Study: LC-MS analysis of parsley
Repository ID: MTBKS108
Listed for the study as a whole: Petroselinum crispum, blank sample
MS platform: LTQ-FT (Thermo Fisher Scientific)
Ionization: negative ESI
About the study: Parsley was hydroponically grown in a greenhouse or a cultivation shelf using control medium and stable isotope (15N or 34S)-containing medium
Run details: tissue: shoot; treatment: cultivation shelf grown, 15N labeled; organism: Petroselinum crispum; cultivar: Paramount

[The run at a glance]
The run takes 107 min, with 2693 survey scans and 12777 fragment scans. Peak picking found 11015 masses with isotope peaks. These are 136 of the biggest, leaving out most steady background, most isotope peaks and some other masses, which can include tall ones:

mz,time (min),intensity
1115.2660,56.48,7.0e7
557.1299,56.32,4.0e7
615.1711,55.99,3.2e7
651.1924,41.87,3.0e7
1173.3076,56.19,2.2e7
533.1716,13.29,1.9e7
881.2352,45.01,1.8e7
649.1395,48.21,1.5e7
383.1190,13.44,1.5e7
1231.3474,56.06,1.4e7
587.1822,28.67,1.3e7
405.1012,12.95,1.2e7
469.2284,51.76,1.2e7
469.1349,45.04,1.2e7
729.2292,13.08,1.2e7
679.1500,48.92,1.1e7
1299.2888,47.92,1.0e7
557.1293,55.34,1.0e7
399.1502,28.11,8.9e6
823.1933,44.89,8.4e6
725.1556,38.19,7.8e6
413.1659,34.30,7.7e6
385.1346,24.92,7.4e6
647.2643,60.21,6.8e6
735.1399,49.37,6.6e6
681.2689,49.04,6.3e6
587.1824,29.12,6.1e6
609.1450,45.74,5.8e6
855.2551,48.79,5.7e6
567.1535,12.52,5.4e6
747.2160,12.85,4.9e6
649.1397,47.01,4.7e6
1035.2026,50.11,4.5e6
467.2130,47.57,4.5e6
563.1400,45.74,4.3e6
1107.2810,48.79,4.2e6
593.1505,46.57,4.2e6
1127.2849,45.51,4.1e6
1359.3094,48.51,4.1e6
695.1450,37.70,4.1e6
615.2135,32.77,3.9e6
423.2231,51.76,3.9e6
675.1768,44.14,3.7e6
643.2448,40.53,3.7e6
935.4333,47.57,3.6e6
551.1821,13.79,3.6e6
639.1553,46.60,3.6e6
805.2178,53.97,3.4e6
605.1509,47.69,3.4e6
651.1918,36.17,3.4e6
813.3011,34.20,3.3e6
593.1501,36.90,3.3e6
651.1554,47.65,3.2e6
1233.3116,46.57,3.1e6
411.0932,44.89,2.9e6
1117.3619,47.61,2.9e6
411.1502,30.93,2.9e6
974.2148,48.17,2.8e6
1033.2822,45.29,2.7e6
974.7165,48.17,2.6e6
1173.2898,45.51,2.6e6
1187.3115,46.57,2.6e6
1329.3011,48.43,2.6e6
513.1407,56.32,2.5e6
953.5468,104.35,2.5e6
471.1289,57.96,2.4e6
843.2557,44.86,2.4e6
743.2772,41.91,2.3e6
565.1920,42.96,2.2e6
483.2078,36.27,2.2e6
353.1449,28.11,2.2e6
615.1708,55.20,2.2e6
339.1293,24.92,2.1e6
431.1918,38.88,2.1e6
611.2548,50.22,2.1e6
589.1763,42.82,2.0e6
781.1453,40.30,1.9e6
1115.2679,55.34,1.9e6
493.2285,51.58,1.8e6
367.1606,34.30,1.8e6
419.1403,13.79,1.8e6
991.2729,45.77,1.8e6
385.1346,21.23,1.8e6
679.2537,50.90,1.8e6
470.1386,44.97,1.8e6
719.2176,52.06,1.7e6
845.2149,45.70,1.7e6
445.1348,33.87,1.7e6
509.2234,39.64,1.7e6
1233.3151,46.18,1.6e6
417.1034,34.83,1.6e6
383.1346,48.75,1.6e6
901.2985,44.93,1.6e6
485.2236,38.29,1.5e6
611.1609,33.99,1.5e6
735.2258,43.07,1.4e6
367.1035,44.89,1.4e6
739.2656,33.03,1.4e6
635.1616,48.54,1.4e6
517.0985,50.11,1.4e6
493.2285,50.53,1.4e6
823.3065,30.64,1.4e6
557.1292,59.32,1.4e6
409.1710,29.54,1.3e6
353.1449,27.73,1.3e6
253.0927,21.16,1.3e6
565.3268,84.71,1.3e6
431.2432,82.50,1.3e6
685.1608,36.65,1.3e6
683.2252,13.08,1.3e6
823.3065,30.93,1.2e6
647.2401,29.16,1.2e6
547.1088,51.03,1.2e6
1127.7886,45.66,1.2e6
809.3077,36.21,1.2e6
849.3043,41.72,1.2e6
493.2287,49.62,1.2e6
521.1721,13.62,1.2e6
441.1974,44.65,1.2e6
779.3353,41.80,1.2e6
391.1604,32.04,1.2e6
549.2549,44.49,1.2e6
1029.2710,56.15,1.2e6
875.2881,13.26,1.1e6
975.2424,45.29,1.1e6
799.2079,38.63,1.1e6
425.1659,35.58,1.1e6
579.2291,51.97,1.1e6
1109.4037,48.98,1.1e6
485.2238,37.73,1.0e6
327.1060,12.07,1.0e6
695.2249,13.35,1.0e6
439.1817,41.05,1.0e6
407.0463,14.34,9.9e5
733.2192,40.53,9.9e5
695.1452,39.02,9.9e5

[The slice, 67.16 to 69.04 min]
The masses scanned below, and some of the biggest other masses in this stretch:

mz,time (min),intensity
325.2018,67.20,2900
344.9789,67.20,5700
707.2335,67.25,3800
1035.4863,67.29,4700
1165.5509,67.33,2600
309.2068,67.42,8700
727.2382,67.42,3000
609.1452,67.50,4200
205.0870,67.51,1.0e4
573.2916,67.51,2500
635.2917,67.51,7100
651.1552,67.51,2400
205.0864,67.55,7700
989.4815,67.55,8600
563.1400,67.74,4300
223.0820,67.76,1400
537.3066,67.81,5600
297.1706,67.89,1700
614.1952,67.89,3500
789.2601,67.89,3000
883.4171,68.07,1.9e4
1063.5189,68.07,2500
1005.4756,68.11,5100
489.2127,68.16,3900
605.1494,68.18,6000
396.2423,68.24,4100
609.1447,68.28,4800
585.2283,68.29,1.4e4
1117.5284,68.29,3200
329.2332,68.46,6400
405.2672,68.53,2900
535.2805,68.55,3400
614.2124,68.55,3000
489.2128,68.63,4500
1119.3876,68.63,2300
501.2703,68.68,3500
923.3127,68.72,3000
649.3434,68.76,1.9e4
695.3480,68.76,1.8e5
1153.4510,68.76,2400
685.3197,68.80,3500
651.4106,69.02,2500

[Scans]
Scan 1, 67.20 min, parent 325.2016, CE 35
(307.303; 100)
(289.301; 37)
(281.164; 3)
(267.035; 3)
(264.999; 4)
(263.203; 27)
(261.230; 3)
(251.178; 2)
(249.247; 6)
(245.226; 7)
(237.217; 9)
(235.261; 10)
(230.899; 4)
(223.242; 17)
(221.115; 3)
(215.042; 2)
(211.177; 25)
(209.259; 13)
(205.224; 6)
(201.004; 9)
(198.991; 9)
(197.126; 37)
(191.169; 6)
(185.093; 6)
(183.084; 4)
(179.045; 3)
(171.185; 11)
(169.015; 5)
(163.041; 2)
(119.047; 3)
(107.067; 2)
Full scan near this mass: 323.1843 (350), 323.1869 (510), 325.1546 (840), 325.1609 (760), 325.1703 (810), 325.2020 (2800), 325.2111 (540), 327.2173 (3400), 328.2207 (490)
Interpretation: Ion formula probably C18H29O5-. Much of the strong signal is not assigned to this ion. The spectrum may be mixed.

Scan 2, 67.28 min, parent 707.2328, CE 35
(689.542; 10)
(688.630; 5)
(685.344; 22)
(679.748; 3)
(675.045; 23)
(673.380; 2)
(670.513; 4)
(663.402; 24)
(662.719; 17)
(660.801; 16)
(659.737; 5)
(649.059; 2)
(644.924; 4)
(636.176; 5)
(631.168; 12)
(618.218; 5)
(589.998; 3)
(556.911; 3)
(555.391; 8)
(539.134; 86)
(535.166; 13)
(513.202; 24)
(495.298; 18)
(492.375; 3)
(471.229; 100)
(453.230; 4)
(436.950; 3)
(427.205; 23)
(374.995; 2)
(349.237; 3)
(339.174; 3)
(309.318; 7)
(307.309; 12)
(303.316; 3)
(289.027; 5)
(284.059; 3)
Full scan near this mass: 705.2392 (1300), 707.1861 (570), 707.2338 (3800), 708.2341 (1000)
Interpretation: Formula candidates: C29H43N2O16S- 0.22.

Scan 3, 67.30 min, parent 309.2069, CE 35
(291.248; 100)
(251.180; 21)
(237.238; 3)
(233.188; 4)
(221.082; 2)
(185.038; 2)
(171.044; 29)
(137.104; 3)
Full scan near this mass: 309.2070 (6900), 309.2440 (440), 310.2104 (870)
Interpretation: Composition C18H29O4-; not identified further. This scan alone may not settle the call. Much of the strong signal is not assigned to this ion.

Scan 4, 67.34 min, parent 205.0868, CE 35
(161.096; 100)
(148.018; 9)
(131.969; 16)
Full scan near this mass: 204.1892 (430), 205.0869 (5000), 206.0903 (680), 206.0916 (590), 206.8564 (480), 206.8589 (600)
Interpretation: C12H13O3-; most likely C12H14O3 as [M-H]-. No structure assigned.

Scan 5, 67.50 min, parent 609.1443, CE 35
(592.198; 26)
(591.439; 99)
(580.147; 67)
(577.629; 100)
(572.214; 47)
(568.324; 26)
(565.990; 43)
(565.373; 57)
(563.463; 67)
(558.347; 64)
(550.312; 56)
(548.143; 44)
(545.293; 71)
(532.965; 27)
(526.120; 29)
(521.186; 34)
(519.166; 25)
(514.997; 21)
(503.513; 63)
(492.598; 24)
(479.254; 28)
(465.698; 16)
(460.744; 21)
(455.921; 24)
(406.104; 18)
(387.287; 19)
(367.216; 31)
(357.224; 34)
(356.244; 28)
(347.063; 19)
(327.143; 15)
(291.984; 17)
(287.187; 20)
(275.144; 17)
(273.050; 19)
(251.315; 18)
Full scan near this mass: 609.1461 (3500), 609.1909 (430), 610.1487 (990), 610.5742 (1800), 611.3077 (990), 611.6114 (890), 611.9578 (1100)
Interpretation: Ion formula probably C27H29O16-. This scan alone may not settle the call. Much of the strong signal is not assigned to this ion.

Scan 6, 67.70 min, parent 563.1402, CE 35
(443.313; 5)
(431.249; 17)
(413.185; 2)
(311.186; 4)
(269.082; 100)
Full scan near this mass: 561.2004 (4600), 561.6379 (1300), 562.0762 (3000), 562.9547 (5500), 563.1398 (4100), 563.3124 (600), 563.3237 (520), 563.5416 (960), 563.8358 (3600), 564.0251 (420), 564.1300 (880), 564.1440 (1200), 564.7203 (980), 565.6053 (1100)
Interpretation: Ion formula probably C26H27O14-. This ion alone may not settle the call. Estimated probability 0.75. The spectrum may be mixed.
Assigned peaks: m/z 269.082 C16H13O4-

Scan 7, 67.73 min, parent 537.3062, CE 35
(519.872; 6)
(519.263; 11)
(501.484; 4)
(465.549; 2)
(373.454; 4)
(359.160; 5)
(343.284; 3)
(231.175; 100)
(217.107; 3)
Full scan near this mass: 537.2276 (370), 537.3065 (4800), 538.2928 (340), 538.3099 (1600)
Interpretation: Formula candidates: C29H45O9- 0.53. If right, neutral C29H46O9, [M-H]-.

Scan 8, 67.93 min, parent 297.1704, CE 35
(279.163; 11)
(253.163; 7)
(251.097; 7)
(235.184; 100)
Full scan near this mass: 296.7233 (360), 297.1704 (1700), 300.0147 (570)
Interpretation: Ion formula probably C16H25O5-. Much of the strong signal is not assigned to this ion.

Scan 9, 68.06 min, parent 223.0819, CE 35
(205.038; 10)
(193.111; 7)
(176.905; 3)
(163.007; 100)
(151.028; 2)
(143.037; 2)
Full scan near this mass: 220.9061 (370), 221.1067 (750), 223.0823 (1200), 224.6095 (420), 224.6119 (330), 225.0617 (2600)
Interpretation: Ion formula probably C8H15O7-. This scan alone may not settle the call. Much of the strong signal is not assigned to this ion.

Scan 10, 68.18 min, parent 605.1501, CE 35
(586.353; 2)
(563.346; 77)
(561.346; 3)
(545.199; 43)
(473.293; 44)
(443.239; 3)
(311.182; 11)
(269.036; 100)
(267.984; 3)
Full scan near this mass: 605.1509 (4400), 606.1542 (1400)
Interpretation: Ion formula probably C28H29O15-. This scan alone may not settle the call. Much of the strong signal is not assigned to this ion.

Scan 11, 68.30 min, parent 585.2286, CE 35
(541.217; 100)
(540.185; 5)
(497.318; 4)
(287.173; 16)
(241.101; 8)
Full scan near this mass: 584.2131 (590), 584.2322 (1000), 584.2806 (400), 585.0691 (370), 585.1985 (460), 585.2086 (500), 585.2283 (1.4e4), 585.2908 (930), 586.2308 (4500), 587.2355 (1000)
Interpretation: Formula candidates: C26H37N2O13- 0.17.

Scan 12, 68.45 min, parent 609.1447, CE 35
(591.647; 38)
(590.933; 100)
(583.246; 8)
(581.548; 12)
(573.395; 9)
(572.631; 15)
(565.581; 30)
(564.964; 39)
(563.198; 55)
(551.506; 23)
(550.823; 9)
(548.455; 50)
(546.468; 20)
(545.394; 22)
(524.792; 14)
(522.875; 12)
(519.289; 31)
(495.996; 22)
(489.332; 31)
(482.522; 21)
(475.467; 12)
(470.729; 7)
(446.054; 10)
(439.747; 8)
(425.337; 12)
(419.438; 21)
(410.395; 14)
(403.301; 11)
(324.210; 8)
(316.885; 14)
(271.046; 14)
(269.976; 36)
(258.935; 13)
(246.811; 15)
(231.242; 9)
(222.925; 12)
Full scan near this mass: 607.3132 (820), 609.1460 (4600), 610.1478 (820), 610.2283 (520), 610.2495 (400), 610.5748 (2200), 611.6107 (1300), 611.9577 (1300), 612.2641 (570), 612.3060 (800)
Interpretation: Ion formula probably C27H29O16-. Much of the strong signal is not assigned to this ion.

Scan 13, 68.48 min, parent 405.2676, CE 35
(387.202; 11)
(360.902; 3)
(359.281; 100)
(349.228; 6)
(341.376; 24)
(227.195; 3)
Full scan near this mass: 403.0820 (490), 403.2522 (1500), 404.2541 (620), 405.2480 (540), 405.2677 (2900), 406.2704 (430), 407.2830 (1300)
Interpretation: Formula candidates: C21H41O5S- 0.14.

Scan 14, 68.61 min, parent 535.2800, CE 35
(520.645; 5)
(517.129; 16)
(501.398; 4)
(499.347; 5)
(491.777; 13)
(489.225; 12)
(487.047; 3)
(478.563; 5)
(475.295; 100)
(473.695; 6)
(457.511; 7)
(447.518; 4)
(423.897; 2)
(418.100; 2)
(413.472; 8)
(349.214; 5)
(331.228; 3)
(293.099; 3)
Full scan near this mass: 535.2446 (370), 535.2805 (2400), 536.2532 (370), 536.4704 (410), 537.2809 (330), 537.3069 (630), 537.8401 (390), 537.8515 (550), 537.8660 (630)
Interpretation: Formula candidates: C24H44N2O9P- 0.10.

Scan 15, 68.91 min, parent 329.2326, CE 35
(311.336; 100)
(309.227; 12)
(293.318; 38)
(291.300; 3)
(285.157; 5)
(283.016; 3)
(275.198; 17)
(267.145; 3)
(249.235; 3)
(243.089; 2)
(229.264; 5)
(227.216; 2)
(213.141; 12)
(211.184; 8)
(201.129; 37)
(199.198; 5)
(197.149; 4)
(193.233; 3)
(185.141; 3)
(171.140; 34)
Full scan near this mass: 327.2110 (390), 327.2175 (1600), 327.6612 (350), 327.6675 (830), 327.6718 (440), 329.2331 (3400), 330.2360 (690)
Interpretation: Neutral losses: HF to 309.227.

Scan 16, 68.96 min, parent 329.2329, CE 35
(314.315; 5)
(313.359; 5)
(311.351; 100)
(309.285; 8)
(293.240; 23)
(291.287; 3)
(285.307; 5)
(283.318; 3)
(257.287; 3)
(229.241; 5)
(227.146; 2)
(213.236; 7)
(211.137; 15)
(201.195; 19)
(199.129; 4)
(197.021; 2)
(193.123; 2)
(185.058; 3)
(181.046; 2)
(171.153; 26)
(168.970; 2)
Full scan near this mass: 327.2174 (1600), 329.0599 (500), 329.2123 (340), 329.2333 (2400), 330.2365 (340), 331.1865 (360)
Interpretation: Ion formula probably C18H33O5-. Much of the strong signal is not assigned to this ion.

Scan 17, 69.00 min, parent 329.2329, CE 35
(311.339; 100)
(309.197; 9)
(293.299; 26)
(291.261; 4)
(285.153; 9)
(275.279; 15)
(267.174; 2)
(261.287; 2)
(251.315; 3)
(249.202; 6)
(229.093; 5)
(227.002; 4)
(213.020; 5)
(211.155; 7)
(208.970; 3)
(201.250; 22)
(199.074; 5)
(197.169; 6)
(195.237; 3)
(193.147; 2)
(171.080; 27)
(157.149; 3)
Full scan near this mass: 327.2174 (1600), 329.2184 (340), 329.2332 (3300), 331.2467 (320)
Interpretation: Ion formula probably C18H33O5-. Much of the strong signal is not assigned to this ion.

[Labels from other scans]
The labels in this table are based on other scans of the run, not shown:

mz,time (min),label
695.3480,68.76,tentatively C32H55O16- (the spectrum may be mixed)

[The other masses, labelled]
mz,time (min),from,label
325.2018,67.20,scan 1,tentatively C18H29O5- (the spectrum may be mixed)
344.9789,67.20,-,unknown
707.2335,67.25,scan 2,unknown
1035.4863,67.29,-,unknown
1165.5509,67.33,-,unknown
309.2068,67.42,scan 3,probably C18H29O4- (the spectrum may be mixed)
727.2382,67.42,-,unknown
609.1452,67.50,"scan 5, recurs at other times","tentatively C27H29O16- (the spectrum may be mixed) (perhaps background, or a peak's tail)"
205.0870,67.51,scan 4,probably C12H14O3 [M-H]-
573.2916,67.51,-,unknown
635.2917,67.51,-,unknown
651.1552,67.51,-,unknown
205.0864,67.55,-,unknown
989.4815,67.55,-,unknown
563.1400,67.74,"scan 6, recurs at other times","tentatively C26H27O14- (the spectrum may be mixed) (perhaps background, or a peak's tail)"
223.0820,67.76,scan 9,tentatively C8H15O7- (the spectrum may be mixed)
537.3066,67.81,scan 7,unknown
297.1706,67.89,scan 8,tentatively C16H25O5- (the spectrum may be mixed)
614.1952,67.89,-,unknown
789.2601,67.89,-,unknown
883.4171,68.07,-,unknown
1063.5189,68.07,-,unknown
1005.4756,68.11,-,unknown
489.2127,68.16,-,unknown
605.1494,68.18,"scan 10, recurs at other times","tentatively C28H29O15- (the spectrum may be mixed) (perhaps background, or a peak's tail)"
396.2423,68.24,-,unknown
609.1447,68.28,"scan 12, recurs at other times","tentatively C27H29O16- (the spectrum may be mixed) (perhaps background, or a peak's tail)"
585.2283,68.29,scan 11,unknown
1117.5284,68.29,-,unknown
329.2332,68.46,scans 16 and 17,tentatively C18H33O5- (the spectrum may be mixed)
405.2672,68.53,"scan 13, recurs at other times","unknown (perhaps background, or a peak's tail)"
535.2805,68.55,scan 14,unknown
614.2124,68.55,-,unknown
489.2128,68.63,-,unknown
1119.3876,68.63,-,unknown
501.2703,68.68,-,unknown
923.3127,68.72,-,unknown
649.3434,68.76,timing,probably [M-H]- of the molecule that gives 695.3480 (tentatively C31H54O14)
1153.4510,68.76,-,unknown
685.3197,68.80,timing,probably [M+Cl]- of the molecule that gives 695.3480 (tentatively C31H54O14)
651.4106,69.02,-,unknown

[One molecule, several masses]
- At 68.76 min, 3 masses probably come from one molecule, C31H54O14: 695.3480 [M+HCOO]-, 649.3434 [M-H]- and 685.3197 [M+Cl]-.